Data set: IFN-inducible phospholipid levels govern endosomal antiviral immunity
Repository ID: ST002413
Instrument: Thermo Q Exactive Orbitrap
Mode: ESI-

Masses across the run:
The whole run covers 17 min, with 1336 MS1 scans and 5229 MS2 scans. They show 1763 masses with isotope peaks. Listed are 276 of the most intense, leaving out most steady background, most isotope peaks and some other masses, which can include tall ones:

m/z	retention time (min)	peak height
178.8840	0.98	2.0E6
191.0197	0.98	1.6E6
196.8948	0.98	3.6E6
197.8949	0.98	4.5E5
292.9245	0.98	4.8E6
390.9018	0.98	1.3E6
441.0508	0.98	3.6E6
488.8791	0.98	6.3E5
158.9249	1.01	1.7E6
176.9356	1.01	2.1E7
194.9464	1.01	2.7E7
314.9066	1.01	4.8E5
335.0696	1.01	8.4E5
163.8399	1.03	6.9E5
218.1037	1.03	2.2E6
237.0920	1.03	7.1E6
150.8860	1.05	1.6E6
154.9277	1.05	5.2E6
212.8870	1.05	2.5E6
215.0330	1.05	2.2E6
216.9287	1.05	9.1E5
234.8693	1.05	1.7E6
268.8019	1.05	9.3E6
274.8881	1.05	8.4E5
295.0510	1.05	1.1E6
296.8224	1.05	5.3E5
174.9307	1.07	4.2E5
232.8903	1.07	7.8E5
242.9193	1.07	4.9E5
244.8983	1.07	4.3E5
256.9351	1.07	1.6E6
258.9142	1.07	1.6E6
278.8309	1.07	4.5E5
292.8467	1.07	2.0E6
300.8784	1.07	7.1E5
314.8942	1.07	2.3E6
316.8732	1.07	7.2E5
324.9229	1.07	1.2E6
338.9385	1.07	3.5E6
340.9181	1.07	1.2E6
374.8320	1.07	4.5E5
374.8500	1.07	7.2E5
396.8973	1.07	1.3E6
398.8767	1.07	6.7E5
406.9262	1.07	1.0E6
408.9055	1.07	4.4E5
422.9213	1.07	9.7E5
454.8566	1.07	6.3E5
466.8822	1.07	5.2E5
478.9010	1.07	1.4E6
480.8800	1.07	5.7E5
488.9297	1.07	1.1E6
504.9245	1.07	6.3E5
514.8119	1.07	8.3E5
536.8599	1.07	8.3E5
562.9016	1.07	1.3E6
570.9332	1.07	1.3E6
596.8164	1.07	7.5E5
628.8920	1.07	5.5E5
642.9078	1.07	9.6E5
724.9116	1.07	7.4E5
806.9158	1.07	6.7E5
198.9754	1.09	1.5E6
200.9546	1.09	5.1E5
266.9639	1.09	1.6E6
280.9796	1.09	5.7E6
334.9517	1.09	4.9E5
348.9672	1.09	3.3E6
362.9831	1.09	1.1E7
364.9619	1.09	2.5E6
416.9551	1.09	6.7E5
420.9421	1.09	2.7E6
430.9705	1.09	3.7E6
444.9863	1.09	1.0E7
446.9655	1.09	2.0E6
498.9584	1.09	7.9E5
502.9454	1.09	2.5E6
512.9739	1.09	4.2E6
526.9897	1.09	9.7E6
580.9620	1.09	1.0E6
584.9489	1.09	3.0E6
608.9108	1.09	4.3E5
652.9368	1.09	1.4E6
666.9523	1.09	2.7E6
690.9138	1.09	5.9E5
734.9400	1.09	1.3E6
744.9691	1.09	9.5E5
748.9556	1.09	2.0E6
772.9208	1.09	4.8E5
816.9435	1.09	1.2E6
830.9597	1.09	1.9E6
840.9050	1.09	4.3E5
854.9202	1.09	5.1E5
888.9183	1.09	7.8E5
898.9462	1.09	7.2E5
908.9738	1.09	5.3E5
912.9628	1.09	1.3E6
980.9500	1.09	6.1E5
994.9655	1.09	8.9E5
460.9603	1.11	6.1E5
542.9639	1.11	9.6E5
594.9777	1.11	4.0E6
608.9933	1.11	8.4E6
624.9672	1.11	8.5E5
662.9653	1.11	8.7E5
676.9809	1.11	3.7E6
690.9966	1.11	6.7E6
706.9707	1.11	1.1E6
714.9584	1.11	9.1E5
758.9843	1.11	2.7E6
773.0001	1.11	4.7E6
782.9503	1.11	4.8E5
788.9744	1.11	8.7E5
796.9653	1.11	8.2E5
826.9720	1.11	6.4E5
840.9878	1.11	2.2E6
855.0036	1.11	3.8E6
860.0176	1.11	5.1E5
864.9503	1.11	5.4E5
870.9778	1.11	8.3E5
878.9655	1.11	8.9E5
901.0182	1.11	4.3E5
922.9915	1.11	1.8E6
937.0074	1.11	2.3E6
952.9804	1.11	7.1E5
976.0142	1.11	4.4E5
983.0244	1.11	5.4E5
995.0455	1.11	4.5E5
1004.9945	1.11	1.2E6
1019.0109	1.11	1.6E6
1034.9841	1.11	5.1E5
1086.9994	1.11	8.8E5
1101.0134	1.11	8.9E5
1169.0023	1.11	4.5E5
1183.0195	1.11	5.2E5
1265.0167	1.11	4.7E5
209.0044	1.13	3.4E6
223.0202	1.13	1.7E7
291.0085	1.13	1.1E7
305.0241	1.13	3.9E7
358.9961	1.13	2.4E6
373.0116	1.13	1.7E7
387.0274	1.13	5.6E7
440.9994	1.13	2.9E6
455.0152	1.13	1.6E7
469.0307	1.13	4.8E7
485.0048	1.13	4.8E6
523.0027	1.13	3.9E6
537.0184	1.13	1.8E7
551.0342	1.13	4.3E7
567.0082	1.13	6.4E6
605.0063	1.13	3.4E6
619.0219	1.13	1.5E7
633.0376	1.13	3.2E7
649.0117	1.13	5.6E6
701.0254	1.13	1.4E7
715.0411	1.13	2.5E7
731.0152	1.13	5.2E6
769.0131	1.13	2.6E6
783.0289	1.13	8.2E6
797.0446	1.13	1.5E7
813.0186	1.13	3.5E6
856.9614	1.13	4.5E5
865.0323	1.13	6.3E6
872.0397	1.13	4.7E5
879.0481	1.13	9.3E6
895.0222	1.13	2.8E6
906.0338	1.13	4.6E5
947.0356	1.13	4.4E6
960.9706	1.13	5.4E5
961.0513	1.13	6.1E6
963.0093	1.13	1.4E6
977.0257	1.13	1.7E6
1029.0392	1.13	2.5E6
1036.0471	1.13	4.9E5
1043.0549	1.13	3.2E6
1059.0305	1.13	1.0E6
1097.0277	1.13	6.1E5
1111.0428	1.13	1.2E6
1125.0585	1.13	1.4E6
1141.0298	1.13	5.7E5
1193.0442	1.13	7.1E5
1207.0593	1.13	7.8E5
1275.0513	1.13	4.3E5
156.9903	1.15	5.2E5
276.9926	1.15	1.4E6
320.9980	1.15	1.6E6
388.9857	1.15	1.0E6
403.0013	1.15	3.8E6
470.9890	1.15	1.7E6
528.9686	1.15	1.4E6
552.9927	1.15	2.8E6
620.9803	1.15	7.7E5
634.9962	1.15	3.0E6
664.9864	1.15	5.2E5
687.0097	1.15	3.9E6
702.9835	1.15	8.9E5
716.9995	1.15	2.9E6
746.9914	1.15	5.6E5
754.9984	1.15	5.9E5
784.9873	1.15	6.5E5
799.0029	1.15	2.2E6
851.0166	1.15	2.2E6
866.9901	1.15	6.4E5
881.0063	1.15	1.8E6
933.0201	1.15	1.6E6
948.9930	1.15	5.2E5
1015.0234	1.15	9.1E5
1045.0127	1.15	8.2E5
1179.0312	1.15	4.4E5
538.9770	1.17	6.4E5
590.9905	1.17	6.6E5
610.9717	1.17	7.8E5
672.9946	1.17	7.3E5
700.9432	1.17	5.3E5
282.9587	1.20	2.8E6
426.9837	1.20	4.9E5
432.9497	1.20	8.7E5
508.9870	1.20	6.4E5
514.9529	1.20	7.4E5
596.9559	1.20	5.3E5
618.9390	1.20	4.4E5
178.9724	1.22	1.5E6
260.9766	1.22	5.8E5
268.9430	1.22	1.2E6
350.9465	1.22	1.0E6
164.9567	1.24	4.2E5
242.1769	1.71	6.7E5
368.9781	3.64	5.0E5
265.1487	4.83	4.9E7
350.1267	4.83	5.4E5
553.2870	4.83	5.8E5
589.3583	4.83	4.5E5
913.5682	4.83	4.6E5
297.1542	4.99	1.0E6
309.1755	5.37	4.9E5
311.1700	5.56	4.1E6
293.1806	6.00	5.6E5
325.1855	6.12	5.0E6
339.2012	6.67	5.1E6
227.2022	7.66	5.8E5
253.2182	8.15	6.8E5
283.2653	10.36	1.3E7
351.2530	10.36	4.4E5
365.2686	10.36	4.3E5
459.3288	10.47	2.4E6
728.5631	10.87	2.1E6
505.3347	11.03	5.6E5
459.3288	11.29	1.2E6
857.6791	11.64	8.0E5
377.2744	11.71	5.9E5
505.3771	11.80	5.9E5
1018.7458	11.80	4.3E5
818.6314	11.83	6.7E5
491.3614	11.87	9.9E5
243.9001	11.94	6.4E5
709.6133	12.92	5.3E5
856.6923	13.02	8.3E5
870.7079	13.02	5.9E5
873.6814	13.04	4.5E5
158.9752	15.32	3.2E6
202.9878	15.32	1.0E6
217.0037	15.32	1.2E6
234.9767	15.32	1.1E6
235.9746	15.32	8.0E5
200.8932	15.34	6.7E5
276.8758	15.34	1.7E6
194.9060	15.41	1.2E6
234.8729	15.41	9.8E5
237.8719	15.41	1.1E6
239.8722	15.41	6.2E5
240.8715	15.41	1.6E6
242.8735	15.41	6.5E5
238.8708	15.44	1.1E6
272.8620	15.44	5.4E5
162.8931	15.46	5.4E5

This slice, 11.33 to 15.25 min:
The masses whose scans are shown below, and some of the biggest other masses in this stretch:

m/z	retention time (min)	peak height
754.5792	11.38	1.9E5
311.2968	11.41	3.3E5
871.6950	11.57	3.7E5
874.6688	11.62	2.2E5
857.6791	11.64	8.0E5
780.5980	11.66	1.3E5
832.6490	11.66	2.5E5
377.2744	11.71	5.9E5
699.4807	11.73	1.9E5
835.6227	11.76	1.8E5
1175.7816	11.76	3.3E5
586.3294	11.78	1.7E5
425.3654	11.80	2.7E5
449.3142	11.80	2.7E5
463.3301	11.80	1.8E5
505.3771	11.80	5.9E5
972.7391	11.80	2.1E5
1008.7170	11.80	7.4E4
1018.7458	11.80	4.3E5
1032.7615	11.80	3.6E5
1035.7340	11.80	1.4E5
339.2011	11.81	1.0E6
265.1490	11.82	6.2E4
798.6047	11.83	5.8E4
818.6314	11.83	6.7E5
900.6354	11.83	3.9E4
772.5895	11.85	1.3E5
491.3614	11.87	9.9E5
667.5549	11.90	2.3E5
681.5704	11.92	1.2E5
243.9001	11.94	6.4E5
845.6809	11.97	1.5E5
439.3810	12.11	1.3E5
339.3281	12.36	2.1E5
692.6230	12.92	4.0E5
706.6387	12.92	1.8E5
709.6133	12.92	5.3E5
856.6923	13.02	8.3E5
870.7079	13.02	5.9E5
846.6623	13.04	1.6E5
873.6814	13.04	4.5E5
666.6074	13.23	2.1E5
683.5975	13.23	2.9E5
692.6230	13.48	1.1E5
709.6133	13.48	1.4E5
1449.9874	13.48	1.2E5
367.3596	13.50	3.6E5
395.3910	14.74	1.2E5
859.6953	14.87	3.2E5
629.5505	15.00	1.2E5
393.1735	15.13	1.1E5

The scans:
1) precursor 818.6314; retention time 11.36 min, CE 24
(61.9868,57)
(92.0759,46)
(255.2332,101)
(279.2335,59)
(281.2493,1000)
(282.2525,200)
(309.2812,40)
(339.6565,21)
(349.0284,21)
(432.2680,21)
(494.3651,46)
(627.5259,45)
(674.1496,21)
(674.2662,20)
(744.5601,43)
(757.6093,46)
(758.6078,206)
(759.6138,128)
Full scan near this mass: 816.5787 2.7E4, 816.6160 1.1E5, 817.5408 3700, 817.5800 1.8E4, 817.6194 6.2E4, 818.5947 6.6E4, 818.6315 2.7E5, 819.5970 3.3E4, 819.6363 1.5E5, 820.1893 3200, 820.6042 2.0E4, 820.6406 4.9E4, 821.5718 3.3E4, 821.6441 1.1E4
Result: C45H89NO9P-; most likely C44H88NO7P as [M+HCOO]-. No structure assigned. Confidence 0.95. Likely class: Glycerophospholipids.
Peak assignments: 758.6078 = C43H85NO7P- (loss of C2H4O2); 744.5601 = C41H79NO8P- (loss of C4H10O); 494.3651 = C25H53NO6P-; 281.2493 = C18H33O2-; 279.2335 = C18H31O2-; 255.2332 = C16H31O2-

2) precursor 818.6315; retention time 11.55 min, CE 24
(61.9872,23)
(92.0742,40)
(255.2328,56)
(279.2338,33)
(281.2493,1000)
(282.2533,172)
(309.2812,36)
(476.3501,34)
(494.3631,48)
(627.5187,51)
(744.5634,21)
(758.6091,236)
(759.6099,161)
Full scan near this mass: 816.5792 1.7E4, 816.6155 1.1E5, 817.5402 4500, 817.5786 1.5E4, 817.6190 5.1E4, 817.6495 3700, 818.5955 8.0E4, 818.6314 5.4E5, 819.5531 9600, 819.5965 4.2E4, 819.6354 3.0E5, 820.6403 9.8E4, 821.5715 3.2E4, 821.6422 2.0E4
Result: C45H89NO9P-; most likely C44H88NO7P as [M+HCOO]-. No structure assigned. Confidence 0.96. Likely class: Glycerophospholipids.
Peak assignments: 758.6091 = C43H85NO7P- (loss of C2H4O2); 494.3631 = C25H53NO6P-; 281.2493 = C18H33O2-; 255.2328 = C16H31O2-

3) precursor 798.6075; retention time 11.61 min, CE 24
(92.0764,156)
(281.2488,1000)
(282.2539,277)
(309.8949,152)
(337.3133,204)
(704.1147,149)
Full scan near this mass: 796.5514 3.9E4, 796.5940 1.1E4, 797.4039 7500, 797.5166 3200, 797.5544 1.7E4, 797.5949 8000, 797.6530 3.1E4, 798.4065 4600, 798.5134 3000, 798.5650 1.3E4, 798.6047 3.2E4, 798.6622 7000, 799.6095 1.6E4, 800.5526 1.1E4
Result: C45H85NO8P-; most likely C45H86NO8P as [M-H]-. No structure assigned. Confidence 0.93. Likely class: Glycerophospholipids.
Peak assignments: 337.3133 = C22H41O2-; 281.2488 = C18H33O2-

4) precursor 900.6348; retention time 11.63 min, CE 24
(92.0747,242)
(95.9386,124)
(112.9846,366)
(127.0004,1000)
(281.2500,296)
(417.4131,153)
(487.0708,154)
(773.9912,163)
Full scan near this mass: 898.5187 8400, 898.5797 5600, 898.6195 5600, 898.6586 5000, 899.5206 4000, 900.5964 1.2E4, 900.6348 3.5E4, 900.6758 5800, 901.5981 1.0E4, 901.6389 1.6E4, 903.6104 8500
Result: Ion formula C47H92NNaO11P-; adduct and structure open. This ion alone may not settle the call. Confidence 0.92.
Peak assignments: 417.4131 = C29H53O-; 281.2500 = C18H33O2-; 127.0004 = C3H4NaO4-; 112.9846 = C2H2NaO4-

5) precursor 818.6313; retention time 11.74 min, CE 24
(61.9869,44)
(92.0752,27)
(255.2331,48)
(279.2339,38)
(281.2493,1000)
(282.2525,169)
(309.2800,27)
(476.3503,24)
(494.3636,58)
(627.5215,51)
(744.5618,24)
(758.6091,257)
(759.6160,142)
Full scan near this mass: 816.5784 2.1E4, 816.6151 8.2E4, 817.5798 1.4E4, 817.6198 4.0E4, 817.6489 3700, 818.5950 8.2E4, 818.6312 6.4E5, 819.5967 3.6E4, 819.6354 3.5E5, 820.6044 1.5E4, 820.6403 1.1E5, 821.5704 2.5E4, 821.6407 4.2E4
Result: C45H89NO9P-; most likely C44H88NO7P as [M+HCOO]-. No structure assigned. Confidence 0.96. Likely class: Glycerophospholipids.
Peak assignments: 758.6091 = C43H85NO7P- (loss of C2H4O2); 494.3636 = C25H53NO6P-; 281.2493 = C18H33O2-; 255.2331 = C16H31O2-

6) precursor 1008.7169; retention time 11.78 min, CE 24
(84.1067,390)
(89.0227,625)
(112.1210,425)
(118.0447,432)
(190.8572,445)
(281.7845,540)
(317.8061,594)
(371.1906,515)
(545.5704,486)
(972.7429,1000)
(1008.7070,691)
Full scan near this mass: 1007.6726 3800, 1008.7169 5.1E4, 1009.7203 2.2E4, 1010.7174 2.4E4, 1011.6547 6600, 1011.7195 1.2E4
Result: Best ion formula, uncertain: C54H103ClNO13-. This ion alone may not settle the call. Much of the strong signal is not assigned to this ion.

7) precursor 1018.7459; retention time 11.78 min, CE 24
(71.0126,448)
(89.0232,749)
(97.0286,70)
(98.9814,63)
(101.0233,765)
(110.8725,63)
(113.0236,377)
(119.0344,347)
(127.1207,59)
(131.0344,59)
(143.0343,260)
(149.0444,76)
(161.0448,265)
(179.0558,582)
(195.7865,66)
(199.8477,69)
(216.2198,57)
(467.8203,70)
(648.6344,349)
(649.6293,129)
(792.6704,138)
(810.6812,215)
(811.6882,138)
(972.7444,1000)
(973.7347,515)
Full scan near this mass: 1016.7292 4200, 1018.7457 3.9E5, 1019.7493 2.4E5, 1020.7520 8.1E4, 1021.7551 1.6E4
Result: Appears at about the same time as scan 6, and together they fit one molecule, C54H103NO13, as [M+Cl]- there and [M+HCOO]- here. So this ion is probably C55H104NO15-.
Peak assignments: 972.7444 = C54H102NO13- (loss of CH2O2); 811.6882 = C52H91O6-; 810.6812 = C48H92NO8-; 792.6704 = C48H90NO7-; 648.6344 = C42H82NO3-; 179.0558 = C6H11O6-; 161.0448 = C6H9O5-; 149.0444 = C5H9O5-; 143.0343 = C6H7O4-; 131.0344 = C5H7O4-; 119.0344 = C4H7O4-; 113.0236 = C5H5O3-; 101.0233 = C4H5O3-; 97.0286 = C5H5O2-; 89.0232 = C3H5O3-; 71.0126 = C3H3O2-

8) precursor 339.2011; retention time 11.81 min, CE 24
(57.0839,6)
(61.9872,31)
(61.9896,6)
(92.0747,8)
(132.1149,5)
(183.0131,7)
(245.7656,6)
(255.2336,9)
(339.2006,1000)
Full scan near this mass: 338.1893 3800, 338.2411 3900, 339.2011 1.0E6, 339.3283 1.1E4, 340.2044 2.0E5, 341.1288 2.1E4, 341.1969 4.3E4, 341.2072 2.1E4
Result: Best ion formula, uncertain: C19H31O3S-.

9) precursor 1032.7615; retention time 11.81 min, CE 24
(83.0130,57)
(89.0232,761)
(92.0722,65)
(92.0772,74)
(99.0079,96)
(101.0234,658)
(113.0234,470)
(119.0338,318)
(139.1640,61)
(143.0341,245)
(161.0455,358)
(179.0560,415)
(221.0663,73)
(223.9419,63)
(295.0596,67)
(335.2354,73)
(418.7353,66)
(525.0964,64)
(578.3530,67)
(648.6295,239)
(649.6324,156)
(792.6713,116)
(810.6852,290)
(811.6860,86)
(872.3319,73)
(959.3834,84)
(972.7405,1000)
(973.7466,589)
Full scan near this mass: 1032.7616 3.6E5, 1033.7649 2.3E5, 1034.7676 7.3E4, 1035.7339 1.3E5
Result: C56H106NO15-; most likely C54H103NO13 as [M+CH3COO]-. No structure assigned. Confidence 0.85.
Peak assignments: 972.7405 = C54H102NO13- (loss of C2H4O2); 810.6852 = C48H92NO8-; 792.6713 = C48H90NO7-; 648.6295 = C42H82NO3-; 578.3530 = C28H52NO11-; 295.0596 = C17H11O5-; 221.0663 = C8H13O7-; 179.0560 = C6H11O6-; 161.0455 = C6H9O5-; 143.0341 = C6H7O4-; 119.0338 = C4H7O4-; 113.0234 = C5H5O3-; 101.0234 = C4H5O3-; 99.0079 = C4H3O3-; 92.0722 = C3H10NO2-; 89.0232 = C3H5O3-; 83.0130 = C4H3O2-

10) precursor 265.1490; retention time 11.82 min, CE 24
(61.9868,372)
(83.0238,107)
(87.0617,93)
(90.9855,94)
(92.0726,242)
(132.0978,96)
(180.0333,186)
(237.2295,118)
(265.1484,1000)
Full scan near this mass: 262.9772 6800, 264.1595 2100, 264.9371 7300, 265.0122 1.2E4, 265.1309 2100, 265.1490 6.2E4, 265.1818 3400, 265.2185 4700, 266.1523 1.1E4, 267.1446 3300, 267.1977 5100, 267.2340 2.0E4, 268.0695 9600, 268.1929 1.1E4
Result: No formula scored well. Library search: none.

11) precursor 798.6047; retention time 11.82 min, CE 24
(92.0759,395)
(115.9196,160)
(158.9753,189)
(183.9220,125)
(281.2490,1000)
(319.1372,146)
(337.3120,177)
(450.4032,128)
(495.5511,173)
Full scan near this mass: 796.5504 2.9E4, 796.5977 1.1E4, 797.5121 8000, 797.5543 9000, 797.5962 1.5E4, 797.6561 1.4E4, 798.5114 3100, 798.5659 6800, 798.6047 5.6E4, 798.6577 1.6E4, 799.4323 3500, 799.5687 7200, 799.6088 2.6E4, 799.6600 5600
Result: C45H85NO8P-; most likely C45H86NO8P as [M-H]-. No structure assigned. Confidence 0.75. Likely class: Glycerophospholipids.
Peak assignments: 495.5511 = C34H71O-; 337.3120 = C22H41O2-; 281.2490 = C18H33O2-

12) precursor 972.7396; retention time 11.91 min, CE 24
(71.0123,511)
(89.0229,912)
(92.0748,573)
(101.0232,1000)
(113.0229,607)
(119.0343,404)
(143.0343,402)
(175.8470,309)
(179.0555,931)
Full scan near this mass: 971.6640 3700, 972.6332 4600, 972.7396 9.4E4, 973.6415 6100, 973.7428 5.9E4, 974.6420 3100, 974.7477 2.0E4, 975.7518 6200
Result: Comes out with scan 9, and the two masses fit one molecule, C54H103NO13, as [M+CH3COO]- there and [M-H]- here. So this ion is probably C54H102NO13-.

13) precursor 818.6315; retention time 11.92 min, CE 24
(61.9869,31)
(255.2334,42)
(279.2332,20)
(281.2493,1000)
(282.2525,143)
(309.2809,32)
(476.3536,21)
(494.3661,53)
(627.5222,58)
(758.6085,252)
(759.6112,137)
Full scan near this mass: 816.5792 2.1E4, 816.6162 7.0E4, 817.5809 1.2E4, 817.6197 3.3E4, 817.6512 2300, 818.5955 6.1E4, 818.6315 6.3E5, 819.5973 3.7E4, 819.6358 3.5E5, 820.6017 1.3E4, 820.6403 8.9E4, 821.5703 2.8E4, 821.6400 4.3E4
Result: C45H89NO9P-; most likely C44H88NO7P as [M+HCOO]-. No structure assigned. Confidence 0.96. Likely class: Glycerophospholipids.
Peak assignments: 758.6085 = C43H85NO7P- (loss of C2H4O2); 494.3661 = C25H53NO6P-; 281.2493 = C18H33O2-; 255.2334 = C16H31O2-

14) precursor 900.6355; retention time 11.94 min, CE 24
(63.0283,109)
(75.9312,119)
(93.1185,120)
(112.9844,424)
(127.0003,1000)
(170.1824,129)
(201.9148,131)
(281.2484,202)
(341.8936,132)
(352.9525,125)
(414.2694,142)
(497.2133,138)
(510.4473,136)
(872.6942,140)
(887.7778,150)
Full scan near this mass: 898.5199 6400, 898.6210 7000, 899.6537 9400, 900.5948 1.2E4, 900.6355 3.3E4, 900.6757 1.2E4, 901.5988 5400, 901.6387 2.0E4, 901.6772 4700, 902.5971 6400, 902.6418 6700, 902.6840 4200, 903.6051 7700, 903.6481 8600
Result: Best ion formula, uncertain: C47H92NNaO11P-. This ion alone may not settle the call. Confidence 0.82.
Peak assignments: 127.0003 = C3H4NaO4-; 112.9844 = C2H2NaO4-

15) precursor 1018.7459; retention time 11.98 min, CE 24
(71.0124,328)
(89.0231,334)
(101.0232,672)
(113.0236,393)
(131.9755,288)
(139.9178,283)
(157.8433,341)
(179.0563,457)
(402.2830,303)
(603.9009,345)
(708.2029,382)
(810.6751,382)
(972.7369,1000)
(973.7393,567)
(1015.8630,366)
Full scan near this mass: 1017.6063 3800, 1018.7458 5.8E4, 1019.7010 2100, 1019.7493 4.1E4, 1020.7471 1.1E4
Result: Elutes with scan 9, and together they fit one molecule, C54H103NO13, as [M+CH3COO]- there and [M+HCOO]- here. So this ion is probably C55H104NO15-.
Peak assignments: 972.7369 = C54H102NO13- (loss of CH2O2); 402.2830 = C28H36NO-; 179.0563 = C6H11O6-; 113.0236 = C5H5O3-; 101.0232 = C4H5O3-; 89.0231 = C3H5O3-

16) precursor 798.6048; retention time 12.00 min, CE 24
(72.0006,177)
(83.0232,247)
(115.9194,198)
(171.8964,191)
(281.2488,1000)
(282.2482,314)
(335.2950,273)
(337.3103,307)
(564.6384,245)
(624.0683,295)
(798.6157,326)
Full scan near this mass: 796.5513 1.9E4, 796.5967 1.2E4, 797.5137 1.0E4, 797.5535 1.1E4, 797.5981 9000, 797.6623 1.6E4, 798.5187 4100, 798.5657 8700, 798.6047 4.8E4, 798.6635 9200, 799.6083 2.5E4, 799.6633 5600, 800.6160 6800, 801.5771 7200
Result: C45H85NO8P-; most likely C45H86NO8P as [M-H]-. No structure assigned. Confidence 0.75. Likely class: Glycerophospholipids.
Peak assignments: 337.3103 = C22H41O2-; 335.2950 = C22H39O2-; 281.2488 = C18H33O2-

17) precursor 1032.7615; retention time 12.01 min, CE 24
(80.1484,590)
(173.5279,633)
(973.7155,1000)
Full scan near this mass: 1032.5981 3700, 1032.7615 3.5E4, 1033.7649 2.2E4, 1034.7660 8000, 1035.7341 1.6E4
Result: Best ion formula, uncertain: C56H106NO15-. A better scan would help confirm this. Much of the strong signal is not assigned to this ion.

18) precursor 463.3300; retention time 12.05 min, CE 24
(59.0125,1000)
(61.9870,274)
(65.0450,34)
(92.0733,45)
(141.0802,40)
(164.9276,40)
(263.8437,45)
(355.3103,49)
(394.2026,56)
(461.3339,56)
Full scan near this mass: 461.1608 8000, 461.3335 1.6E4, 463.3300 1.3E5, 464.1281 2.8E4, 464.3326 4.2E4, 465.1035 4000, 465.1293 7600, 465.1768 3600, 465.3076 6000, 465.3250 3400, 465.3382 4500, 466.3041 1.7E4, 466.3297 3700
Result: Tentative formulas, best first: C25H43N4O4- 0.14. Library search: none.

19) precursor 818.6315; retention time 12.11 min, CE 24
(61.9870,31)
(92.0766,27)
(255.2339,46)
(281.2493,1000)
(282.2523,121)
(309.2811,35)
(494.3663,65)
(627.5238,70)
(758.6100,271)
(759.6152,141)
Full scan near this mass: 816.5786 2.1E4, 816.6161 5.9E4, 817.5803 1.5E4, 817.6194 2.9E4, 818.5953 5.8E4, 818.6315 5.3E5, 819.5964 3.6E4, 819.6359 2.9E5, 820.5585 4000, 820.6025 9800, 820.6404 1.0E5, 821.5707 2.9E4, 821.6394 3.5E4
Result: C45H89NO9P-; most likely C44H88NO7P as [M+HCOO]-. No structure assigned. Confidence 0.96. Likely class: Glycerophospholipids.
Peak assignments: 758.6100 = C43H85NO7P- (loss of C2H4O2); 281.2493 = C18H33O2-; 255.2339 = C16H31O2-

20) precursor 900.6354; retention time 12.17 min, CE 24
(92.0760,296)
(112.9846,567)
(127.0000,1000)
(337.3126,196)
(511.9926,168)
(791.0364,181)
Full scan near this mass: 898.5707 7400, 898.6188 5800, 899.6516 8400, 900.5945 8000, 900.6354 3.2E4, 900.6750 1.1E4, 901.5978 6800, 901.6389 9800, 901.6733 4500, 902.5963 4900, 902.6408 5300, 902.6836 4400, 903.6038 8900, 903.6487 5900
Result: Best ion formula, uncertain: C47H92NNaO11P-. This ion alone may not settle the call. Confidence 0.55.
Peak assignments: 127.0000 = C3H4NaO4-; 112.9846 = C2H2NaO4-

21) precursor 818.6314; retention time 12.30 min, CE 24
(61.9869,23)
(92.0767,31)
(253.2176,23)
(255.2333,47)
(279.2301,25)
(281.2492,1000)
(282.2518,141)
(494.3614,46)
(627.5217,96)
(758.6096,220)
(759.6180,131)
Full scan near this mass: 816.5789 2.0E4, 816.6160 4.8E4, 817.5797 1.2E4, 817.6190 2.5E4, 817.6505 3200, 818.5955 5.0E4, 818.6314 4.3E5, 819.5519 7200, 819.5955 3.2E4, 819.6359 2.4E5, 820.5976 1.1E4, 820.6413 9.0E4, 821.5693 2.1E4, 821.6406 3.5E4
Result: C45H89NO9P-; most likely C44H88NO7P as [M+HCOO]-. No structure assigned. Confidence 0.96. Likely class: Glycerophospholipids.
Peak assignments: 758.6096 = C43H85NO7P- (loss of C2H4O2); 494.3614 = C25H53NO6P-; 281.2492 = C18H33O2-; 255.2333 = C16H31O2-

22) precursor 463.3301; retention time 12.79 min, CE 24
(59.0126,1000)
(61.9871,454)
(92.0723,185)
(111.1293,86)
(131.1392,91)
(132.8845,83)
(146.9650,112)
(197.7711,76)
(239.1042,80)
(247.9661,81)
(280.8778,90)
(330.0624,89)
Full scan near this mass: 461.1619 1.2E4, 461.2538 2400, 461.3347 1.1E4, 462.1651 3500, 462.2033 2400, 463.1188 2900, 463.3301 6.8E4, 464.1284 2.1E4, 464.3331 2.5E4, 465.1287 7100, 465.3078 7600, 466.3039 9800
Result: Tentative formulas, best first: C25H43N4O4- 0.09. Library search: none.

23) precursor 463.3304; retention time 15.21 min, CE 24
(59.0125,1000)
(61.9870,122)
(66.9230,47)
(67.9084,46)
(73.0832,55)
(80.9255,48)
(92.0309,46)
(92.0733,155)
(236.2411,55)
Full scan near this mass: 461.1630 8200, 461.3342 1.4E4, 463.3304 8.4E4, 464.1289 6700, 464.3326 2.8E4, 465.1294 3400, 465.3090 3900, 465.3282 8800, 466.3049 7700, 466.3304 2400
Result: No formula scored well. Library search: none.

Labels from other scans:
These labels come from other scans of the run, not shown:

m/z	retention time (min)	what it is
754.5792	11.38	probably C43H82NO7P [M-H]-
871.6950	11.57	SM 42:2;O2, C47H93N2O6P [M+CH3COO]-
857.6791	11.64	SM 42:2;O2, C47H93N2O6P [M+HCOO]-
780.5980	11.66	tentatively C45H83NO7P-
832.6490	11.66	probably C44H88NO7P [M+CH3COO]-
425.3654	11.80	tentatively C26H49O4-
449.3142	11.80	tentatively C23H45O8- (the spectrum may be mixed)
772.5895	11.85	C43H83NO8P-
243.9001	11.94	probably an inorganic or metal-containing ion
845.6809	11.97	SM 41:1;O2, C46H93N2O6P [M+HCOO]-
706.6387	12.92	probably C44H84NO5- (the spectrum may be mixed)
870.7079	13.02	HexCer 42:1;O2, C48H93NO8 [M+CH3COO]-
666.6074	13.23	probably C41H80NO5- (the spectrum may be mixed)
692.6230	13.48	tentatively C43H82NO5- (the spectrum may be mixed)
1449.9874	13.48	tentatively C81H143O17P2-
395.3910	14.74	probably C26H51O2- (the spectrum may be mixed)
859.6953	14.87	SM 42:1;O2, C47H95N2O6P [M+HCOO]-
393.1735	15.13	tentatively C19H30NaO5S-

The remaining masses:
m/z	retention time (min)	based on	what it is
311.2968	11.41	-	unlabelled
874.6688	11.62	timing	probably [M+NO3]- of the molecule that gives 857.6791 (SM 42:2;O2)
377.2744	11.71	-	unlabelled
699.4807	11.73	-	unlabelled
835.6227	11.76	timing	probably [M+NO3]- of the molecule that gives 818.6314 (C44H88NO7P)
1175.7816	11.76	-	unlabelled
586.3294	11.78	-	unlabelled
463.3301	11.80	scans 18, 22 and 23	unlabelled
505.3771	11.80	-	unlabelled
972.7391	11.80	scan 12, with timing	probably [M-H]- of the molecule that gives 1032.7615 (C54H103NO13)
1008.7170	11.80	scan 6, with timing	probably [M+Cl]- of the molecule that gives 1032.7615 (C54H103NO13)
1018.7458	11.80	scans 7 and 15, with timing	probably [M+HCOO]- of the molecule that gives 1032.7615 (C54H103NO13)
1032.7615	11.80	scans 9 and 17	probably C54H103NO13 [M+CH3COO]-
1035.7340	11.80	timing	probably [M+NO3]- of the molecule that gives 1032.7615 (C54H103NO13)
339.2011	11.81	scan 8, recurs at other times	tentatively C19H31O3S- (perhaps background, or a peak's tail)
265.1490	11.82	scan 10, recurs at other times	unlabelled (perhaps background, or a peak's tail)
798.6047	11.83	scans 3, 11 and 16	probably C45H86NO8P [M-H]-
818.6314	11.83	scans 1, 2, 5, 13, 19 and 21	probably C44H88NO7P [M+HCOO]-
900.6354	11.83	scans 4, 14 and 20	probably C47H92NNaO11P-
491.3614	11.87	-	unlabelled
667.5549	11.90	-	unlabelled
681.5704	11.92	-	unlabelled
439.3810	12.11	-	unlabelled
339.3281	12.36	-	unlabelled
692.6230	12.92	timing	probably [M+HCOO]- of the molecule that gives 706.6387 (C42H81NO3)
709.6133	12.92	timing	probably [M+NO3]- of the molecule that gives 706.6387 (C42H81NO3)
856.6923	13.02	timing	probably [M+HCOO]- of the molecule that gives 870.7079 (HexCer 42:1;O2)
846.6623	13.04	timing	probably [M+Cl]- of the molecule that gives 870.7079 (HexCer 42:1;O2)
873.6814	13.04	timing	probably [M+NO3]- of the molecule that gives 870.7079 (HexCer 42:1;O2)
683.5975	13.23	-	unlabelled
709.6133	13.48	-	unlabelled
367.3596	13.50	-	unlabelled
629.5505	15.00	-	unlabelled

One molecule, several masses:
- At 11.64 min, 2 masses probably come from one molecule, SM 42:2;O2 (C47H93N2O6P): 857.6791 [M+HCOO]- and 874.6688 [M+NO3]-.
- At 11.80 min, 5 masses probably come from one molecule, C54H103NO13: 1032.7615 [M+CH3COO]-, 972.7391 [M-H]-, 1018.7458 [M+HCOO]-, 1008.7170 [M+Cl]- and 1035.7340 [M+NO3]-.
- At 11.83 min, 2 masses probably come from one molecule, C44H88NO7P: 818.6314 [M+HCOO]- and 835.6227 [M+NO3]-.
- At 12.92 min, 3 masses probably come from one molecule, C42H81NO3: 706.6387 [M+CH3COO]-, 692.6230 [M+HCOO]- and 709.6133 [M+NO3]-.
- At 13.02 min, 4 masses probably come from one molecule, HexCer 42:1;O2 (C48H93NO8): 870.7079 [M+CH3COO]-, 856.6923 [M+HCOO]-, 846.6623 [M+Cl]- and 873.6814 [M+NO3]-.